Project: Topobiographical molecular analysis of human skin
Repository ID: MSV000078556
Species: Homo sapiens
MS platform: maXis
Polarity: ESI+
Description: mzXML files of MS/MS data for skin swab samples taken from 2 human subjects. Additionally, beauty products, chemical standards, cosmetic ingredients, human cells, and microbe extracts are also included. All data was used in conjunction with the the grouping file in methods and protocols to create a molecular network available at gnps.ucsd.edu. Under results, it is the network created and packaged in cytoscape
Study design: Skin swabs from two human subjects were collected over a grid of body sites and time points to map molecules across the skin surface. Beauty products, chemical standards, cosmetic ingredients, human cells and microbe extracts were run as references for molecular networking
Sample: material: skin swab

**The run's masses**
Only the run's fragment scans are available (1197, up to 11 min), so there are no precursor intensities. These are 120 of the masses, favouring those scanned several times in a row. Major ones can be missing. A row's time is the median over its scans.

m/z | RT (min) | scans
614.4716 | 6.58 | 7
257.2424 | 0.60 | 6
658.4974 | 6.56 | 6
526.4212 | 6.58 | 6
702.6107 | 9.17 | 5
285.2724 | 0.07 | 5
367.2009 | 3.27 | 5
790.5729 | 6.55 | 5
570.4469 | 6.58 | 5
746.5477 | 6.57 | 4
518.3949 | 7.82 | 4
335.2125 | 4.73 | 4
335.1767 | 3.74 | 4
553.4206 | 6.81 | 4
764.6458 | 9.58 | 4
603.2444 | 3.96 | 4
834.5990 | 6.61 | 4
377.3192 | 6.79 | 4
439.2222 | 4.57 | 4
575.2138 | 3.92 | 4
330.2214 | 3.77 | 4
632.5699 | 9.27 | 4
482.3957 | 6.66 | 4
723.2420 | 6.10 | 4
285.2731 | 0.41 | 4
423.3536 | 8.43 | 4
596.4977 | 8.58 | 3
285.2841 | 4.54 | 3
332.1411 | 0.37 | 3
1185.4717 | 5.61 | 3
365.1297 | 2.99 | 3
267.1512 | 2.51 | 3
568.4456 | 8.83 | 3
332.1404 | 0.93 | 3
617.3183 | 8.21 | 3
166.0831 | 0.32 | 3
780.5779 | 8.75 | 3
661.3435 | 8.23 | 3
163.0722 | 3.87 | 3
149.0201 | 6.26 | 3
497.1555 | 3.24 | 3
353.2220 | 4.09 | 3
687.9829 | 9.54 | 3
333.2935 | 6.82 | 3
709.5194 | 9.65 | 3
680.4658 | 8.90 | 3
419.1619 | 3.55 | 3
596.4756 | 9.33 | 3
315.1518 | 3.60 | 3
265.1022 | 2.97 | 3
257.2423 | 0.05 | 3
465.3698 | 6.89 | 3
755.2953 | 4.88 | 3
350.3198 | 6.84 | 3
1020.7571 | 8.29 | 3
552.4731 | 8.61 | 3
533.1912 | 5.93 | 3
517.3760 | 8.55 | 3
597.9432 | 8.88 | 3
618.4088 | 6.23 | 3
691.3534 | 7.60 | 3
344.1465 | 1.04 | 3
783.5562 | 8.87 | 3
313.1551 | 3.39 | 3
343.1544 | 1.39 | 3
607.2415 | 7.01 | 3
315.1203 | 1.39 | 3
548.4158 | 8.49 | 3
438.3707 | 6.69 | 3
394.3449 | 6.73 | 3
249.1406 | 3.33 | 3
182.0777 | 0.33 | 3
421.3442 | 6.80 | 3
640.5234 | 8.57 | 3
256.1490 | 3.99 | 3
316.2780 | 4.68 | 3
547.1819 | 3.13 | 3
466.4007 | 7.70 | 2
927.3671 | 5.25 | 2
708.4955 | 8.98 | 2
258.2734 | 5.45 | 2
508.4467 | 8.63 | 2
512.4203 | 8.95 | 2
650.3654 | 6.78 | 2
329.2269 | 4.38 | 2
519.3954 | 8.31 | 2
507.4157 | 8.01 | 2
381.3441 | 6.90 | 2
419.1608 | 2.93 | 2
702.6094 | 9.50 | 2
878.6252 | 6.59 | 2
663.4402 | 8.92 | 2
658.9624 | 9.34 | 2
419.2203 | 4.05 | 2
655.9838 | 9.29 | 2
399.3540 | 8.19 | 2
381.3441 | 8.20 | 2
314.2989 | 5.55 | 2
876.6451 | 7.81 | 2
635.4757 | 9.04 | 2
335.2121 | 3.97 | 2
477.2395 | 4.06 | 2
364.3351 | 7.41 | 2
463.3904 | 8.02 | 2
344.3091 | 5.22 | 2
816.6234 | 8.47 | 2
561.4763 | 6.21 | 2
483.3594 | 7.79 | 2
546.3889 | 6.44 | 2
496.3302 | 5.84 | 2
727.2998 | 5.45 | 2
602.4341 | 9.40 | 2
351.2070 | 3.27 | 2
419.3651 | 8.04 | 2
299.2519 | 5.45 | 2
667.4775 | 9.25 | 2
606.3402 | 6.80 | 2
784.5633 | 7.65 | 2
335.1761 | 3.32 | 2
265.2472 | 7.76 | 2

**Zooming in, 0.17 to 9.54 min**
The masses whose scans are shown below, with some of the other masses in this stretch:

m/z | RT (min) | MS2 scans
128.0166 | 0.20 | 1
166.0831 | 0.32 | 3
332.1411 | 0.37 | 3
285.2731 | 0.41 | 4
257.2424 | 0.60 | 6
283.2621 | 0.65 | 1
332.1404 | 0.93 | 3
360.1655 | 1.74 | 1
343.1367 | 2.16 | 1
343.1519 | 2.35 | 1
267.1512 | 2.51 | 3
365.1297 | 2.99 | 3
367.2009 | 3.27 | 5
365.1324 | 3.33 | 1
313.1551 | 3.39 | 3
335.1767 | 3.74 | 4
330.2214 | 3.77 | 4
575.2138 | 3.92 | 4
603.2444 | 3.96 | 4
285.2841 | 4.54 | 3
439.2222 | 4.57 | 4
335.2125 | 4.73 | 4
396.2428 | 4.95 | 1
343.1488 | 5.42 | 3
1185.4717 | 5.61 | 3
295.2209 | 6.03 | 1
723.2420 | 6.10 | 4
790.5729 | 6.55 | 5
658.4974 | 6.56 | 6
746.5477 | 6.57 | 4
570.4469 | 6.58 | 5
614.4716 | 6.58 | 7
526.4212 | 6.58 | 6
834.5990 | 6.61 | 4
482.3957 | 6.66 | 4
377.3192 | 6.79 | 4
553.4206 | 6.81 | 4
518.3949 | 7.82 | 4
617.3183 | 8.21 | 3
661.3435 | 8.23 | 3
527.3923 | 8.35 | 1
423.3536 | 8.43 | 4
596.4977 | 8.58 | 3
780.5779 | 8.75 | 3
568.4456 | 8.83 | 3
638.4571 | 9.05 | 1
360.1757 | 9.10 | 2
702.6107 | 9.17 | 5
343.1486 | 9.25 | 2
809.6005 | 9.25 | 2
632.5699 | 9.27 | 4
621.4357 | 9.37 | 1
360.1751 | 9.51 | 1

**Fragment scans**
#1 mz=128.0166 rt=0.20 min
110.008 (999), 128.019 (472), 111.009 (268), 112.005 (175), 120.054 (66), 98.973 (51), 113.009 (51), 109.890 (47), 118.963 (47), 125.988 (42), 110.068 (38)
Best ion formula, uncertain: C5H6NOS+. This scan alone may not settle the call.

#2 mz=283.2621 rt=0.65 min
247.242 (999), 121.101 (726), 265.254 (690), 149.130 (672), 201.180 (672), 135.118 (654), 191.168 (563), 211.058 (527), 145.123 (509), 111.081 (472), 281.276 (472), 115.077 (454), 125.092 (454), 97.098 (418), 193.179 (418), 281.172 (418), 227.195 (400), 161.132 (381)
Best ion formula, uncertain: C18H35O2+. Much of the strong signal is not assigned to this ion.

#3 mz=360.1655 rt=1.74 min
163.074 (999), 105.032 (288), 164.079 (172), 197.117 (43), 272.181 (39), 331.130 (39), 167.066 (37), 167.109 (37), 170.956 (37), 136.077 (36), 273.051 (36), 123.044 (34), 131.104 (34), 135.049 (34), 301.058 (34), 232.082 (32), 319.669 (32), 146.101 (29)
C16H26NO8+; most likely C16H22O8 as [M+NH4]+. No structure assigned. This scan alone may not settle the call. Confidence 0.77.
Assigned peaks: 105.032 = C7H5O+; 163.074 = C10H11O2+; 197.117 = C11H17O3+

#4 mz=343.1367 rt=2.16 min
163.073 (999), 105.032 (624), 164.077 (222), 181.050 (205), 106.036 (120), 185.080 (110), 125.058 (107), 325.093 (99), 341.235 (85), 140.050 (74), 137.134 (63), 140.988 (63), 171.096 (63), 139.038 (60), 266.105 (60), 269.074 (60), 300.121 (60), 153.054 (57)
Best ion formula, uncertain: C16H23O8+. Another ion of the same compound would help confirm this. Confidence 0.52.
Assigned peaks: 105.032 = C7H5O+; 125.058 = C7H9O2+; 139.038 = C7H7O3+; 153.054 = C8H9O3+; 163.073 = C10H11O2+; 181.050 = C9H9O4+; 185.080 = C9H13O4+

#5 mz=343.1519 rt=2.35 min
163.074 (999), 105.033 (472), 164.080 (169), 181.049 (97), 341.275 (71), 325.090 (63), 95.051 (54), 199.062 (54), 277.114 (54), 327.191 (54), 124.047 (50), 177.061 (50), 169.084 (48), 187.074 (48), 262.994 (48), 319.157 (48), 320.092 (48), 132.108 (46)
[M+H]+ of C20H22O5; best candidate, uncertain: Di(propylene glycol) dibenzoate, CC(COCC(C)OC(=O)c1ccccc1)OC(=O)c1ccccc1. Confidence 0.52. Likely class: Benzene and substituted derivatives.
Ranked candidates for C20H22O5 [M+H]+: Di(propylene glycol) dibenzoate, CC(COCC(C)OC(=O)c1ccccc1)OC(=O)c1ccccc1, p=0.52; 3-(3-benzoyloxypropoxy)propyl benzoate, O=C(OCCCOCCCOC(=O)c1ccccc1)c1ccccc1, p=0.09; 2-(2-benzoyloxypropoxy)propyl benzoate, CC(COC(=O)c1ccccc1)OCC(C)OC(=O)c1ccccc1, p=0.09; other, p=0.30
Assigned peaks: 105.033 = C7H5O+; 163.074 = C10H11O2+; 169.084 = C9H13O3+; 181.049 = C9H9O4+; 187.074 = C12H11O2+

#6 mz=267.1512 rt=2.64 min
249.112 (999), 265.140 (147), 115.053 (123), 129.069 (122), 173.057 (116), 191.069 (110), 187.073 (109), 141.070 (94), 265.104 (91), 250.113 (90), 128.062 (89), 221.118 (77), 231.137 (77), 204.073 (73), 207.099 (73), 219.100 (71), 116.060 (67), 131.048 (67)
Likely metal adduct ion. Confidence 0.63.

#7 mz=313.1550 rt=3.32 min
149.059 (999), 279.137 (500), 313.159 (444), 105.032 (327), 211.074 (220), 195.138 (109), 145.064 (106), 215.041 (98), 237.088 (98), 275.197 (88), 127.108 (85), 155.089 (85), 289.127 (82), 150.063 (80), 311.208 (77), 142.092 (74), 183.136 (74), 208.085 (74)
Best ion formula, uncertain: C18H21N2O3+. Confidence 0.60.
Assigned peaks: 105.032 = C7H5O+; 145.064 = C10H9O+; 149.059 = C9H9O2+; 211.074 = C14H11O2+; 237.088 = C16H13O2+ (loss of C2H8N2O)

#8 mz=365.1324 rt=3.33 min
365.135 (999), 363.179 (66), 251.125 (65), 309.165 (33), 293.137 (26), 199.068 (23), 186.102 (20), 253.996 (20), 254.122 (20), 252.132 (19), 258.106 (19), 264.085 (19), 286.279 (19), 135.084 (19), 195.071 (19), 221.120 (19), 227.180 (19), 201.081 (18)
Best ion formula, uncertain: C20H22NaO5+. Another ion of the same compound would help confirm this.

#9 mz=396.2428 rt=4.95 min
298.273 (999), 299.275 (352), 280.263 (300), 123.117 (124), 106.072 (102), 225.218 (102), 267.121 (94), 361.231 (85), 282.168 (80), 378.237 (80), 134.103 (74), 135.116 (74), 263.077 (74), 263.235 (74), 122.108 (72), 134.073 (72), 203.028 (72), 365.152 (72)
Best ion formula, uncertain: C18H38NO6S+. Confidence 0.58.
Ranked candidates for C18H37NO6S [M+H]+: CCCCCCCCCCCC=CCC(OS(=O)(=O)O)C(O)C(N)CO, p=0.18; CC(C)CCCCCCCCC=CCC(OS(=O)(=O)O)C(O)C(N)CO, p=0.11; other, p=0.71
Assigned peaks: 123.117 = C9H15+; 135.116 = C10H15+; 225.218 = C15H29O+; 282.168 = C15H24NO4+; 298.273 = C18H36NO2+ (loss of H2O4S)

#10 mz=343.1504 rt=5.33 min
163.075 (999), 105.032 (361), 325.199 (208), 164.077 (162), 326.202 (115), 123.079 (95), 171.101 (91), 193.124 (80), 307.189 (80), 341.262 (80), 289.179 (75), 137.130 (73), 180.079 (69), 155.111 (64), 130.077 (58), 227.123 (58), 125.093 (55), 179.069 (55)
[M+H]+ of C20H22O5; a weak lead is Di(propylene glycol) dibenzoate, CC(COCC(C)OC(=O)c1ccccc1)OC(=O)c1ccccc1 or something close to it. This scan alone may not settle the call. Confidence 0.56.
Ranked candidates for C20H22O5 [M+H]+: Di(propylene glycol) dibenzoate, CC(COCC(C)OC(=O)c1ccccc1)OC(=O)c1ccccc1, p=0.33; 2-(2-benzoyloxypropoxy)propyl benzoate, CC(COC(=O)c1ccccc1)OCC(C)OC(=O)c1ccccc1, p=0.18; 3-(3-benzoyloxypropoxy)propyl benzoate, O=C(OCCCOCCCOC(=O)c1ccccc1)c1ccccc1, p=0.09; other, p=0.40
Assigned peaks: 105.032 = C7H5O+; 123.079 = C8H11O+; 137.130 = C10H17+; 163.075 = C10H11O2+; 171.101 = C9H15O3+; 179.069 = C10H11O3+

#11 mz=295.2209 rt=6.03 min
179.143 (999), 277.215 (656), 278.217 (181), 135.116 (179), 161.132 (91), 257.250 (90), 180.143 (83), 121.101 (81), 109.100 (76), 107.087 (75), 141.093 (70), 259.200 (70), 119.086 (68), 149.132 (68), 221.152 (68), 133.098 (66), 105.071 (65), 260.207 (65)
Best ion formula, uncertain: C16H32NaO3+. This scan alone may not settle the call. Much of the strong signal is not assigned to this ion.

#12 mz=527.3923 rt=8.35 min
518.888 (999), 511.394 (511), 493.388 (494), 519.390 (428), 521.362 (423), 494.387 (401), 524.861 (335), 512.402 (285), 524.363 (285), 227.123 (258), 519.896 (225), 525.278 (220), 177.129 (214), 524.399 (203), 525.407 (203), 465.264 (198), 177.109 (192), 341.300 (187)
Best ion formula, uncertain: C28H56NaO7+. Another ion of the same compound would help confirm this. Much of the strong signal is not assigned to this ion.

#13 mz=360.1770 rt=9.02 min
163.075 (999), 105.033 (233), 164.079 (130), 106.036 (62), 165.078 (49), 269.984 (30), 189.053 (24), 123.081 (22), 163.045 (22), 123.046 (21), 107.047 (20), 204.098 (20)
Likely Di(propylene glycol) dibenzoate, CC(COCC(C)OC(=O)c1ccccc1)OC(=O)c1ccccc1 or a close isomer (C20H22O5, [M+NH4]+). Confidence 0.81. Likely class: Benzene and substituted derivatives.
Ranked candidates for C20H22O5 [M+NH4]+: Di(propylene glycol) dibenzoate, CC(COCC(C)OC(=O)c1ccccc1)OC(=O)c1ccccc1, p=0.34; 2-(2-benzoyloxypropoxy)propyl benzoate, CC(COC(=O)c1ccccc1)OCC(C)OC(=O)c1ccccc1, p=0.14; 2-(1-benzoyloxypropan-2-yloxy)propyl benzoate, CC(COC(=O)c1ccccc1)OC(C)COC(=O)c1ccccc1, p=0.06; 3-(3-benzoyloxypropoxy)propyl benzoate, O=C(OCCCOCCCOC(=O)c1ccccc1)c1ccccc1, p=0.04; other, p=0.42
Assigned peaks: 105.033 = C7H5O+; 163.075 = C10H11O2+

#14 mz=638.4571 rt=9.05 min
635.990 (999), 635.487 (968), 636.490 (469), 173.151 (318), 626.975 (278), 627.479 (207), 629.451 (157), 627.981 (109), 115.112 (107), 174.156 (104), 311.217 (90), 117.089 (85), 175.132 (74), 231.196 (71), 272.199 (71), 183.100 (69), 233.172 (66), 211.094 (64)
Best ion formula, uncertain: C34H65NNaO8+. Another ion of the same compound would help confirm this.

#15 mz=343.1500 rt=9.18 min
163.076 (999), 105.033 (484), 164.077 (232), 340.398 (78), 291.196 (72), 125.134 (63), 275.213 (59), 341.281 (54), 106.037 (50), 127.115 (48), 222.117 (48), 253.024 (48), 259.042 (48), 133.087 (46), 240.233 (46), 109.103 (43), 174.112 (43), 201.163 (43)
[M+H]+ of C20H22O5; a weak lead is Di(propylene glycol) dibenzoate, CC(COCC(C)OC(=O)c1ccccc1)OC(=O)c1ccccc1 or something close to it. This scan alone may not settle the call. Confidence 0.65.
Ranked candidates for C20H22O5 [M+H]+: Di(propylene glycol) dibenzoate, CC(COCC(C)OC(=O)c1ccccc1)OC(=O)c1ccccc1, p=0.44; 2-(2-benzoyloxypropoxy)propyl benzoate, CC(COC(=O)c1ccccc1)OCC(C)OC(=O)c1ccccc1, p=0.08; 3-(3-benzoyloxypropoxy)propyl benzoate, O=C(OCCCOCCCOC(=O)c1ccccc1)c1ccccc1, p=0.07; 2-(1-benzoyloxypropan-2-yloxy)propyl benzoate, CC(COC(=O)c1ccccc1)OC(C)COC(=O)c1ccccc1, p=0.06; other, p=0.35
Assigned peaks: 105.033 = C7H5O+; 163.076 = C10H11O2+

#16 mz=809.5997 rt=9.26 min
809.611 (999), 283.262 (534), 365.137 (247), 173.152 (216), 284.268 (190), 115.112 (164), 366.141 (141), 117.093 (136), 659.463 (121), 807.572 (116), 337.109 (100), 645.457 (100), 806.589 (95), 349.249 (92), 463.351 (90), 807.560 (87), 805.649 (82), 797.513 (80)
Tentatively the lipid PS 36:0 (C42H82NO10P, [M+NH4]+). This scan alone may not settle the call. Confidence 0.53.
Assigned peaks: 115.112 = C7H15O+; 173.152 = C10H21O2+; 283.262 = C18H35O2+; 463.351 = C25H52O5P+

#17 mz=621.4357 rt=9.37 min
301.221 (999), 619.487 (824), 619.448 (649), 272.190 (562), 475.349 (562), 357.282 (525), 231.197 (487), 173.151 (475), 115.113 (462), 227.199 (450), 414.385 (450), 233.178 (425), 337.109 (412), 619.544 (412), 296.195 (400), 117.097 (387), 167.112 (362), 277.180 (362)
Best ion formula, uncertain: C36H61O8+. This scan alone may not settle the call.

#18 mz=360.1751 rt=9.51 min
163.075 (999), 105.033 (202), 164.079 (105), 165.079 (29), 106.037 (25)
Likely Di(propylene glycol) dibenzoate, CC(COCC(C)OC(=O)c1ccccc1)OC(=O)c1ccccc1 or a close isomer (C20H22O5, [M+NH4]+). Confidence 0.82. Likely class: Benzene and substituted derivatives.
Ranked candidates for C20H22O5 [M+NH4]+: Di(propylene glycol) dibenzoate, CC(COCC(C)OC(=O)c1ccccc1)OC(=O)c1ccccc1, p=0.34; 2-(2-benzoyloxypropoxy)propyl benzoate, CC(COC(=O)c1ccccc1)OCC(C)OC(=O)c1ccccc1, p=0.14; 2-(1-benzoyloxypropan-2-yloxy)propyl benzoate, CC(COC(=O)c1ccccc1)OC(C)COC(=O)c1ccccc1, p=0.06; 3-(3-benzoyloxypropoxy)propyl benzoate, O=C(OCCCOCCCOC(=O)c1ccccc1)c1ccccc1, p=0.04; other, p=0.42
Assigned peaks: 105.033 = C7H5O+; 163.075 = C10H11O2+

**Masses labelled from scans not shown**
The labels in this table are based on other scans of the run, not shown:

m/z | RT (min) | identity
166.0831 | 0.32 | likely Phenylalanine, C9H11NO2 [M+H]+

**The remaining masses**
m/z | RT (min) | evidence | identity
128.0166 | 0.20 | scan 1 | tentatively C5H6NOS+
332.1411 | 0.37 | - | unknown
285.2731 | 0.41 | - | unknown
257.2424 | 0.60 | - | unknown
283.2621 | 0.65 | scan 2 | tentatively C18H35O2+ (the spectrum may be mixed)
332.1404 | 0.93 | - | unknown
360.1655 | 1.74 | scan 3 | probably C16H22O8 [M+NH4]+
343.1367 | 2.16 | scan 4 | tentatively C16H23O8+
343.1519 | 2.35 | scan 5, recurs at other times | tentatively Di(propylene glycol) dibenzoate, C20H22O5 [M+H]+, usually a lab contaminant (perhaps background, or a peak's tail)
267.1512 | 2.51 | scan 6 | probably a metal adduct ion
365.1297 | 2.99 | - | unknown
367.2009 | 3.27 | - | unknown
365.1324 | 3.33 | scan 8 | tentatively C20H22NaO5+
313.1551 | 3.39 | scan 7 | tentatively C18H21N2O3+
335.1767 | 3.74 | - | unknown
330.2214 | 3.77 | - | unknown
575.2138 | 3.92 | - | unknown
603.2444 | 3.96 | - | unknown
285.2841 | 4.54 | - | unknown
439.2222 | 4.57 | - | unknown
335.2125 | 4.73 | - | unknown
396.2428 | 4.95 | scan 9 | tentatively C18H38NO6S+
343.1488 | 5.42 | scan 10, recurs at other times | tentatively Di(propylene glycol) dibenzoate or an isomer, C20H22O5 [M+H]+, usually a lab contaminant (perhaps background, or a peak's tail)
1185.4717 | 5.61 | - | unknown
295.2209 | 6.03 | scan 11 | tentatively C16H32NaO3+ (the spectrum may be mixed)
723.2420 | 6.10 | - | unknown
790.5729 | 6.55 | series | likely a PEG-type polymer or detergent, one of a series with steps of C2H4O
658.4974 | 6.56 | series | likely a PEG-type polymer or detergent, one of a series with steps of C2H4O
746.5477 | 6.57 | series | likely a PEG-type polymer or detergent, one of a series with steps of C2H4O
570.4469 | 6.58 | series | likely a PEG-type polymer or detergent, one of a series with steps of C2H4O
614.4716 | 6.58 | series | likely a PEG-type polymer or detergent, one of a series with steps of C2H4O
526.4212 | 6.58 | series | likely a PEG-type polymer or detergent, one of a series with steps of C2H4O
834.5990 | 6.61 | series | likely a PEG-type polymer or detergent, one of a series with steps of C2H4O
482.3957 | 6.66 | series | likely a PEG-type polymer or detergent, one of a series with steps of C2H4O
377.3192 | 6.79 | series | likely a PEG-type polymer or detergent, one of a series with steps of C2H4O
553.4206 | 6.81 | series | likely a PEG-type polymer or detergent, one of a series with steps of C2H4O
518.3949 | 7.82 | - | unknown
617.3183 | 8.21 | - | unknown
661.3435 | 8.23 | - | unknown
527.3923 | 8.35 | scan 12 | tentatively C28H56NaO7+ (the spectrum may be mixed)
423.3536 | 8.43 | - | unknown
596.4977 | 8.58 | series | likely a PEG-type polymer or detergent, one of a series with steps of C2H4O
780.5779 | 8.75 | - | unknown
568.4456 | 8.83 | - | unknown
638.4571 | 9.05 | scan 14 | tentatively C34H65NNaO8+
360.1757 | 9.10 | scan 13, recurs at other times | likely Di(propylene glycol) dibenzoate or an isomer, C20H22O5 [M+NH4]+, usually a lab contaminant (perhaps background, or a peak's tail)
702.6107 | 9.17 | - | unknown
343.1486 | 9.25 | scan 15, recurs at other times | tentatively Di(propylene glycol) dibenzoate or an isomer, C20H22O5 [M+H]+, usually a lab contaminant (perhaps background, or a peak's tail)
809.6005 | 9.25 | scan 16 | tentatively PS 36:0, C42H82NO10P [M+NH4]+
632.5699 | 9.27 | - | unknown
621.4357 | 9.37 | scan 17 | tentatively C36H61O8+
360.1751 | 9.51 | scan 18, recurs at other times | likely Di(propylene glycol) dibenzoate or an isomer, C20H22O5 [M+NH4]+, usually a lab contaminant (perhaps background, or a peak's tail)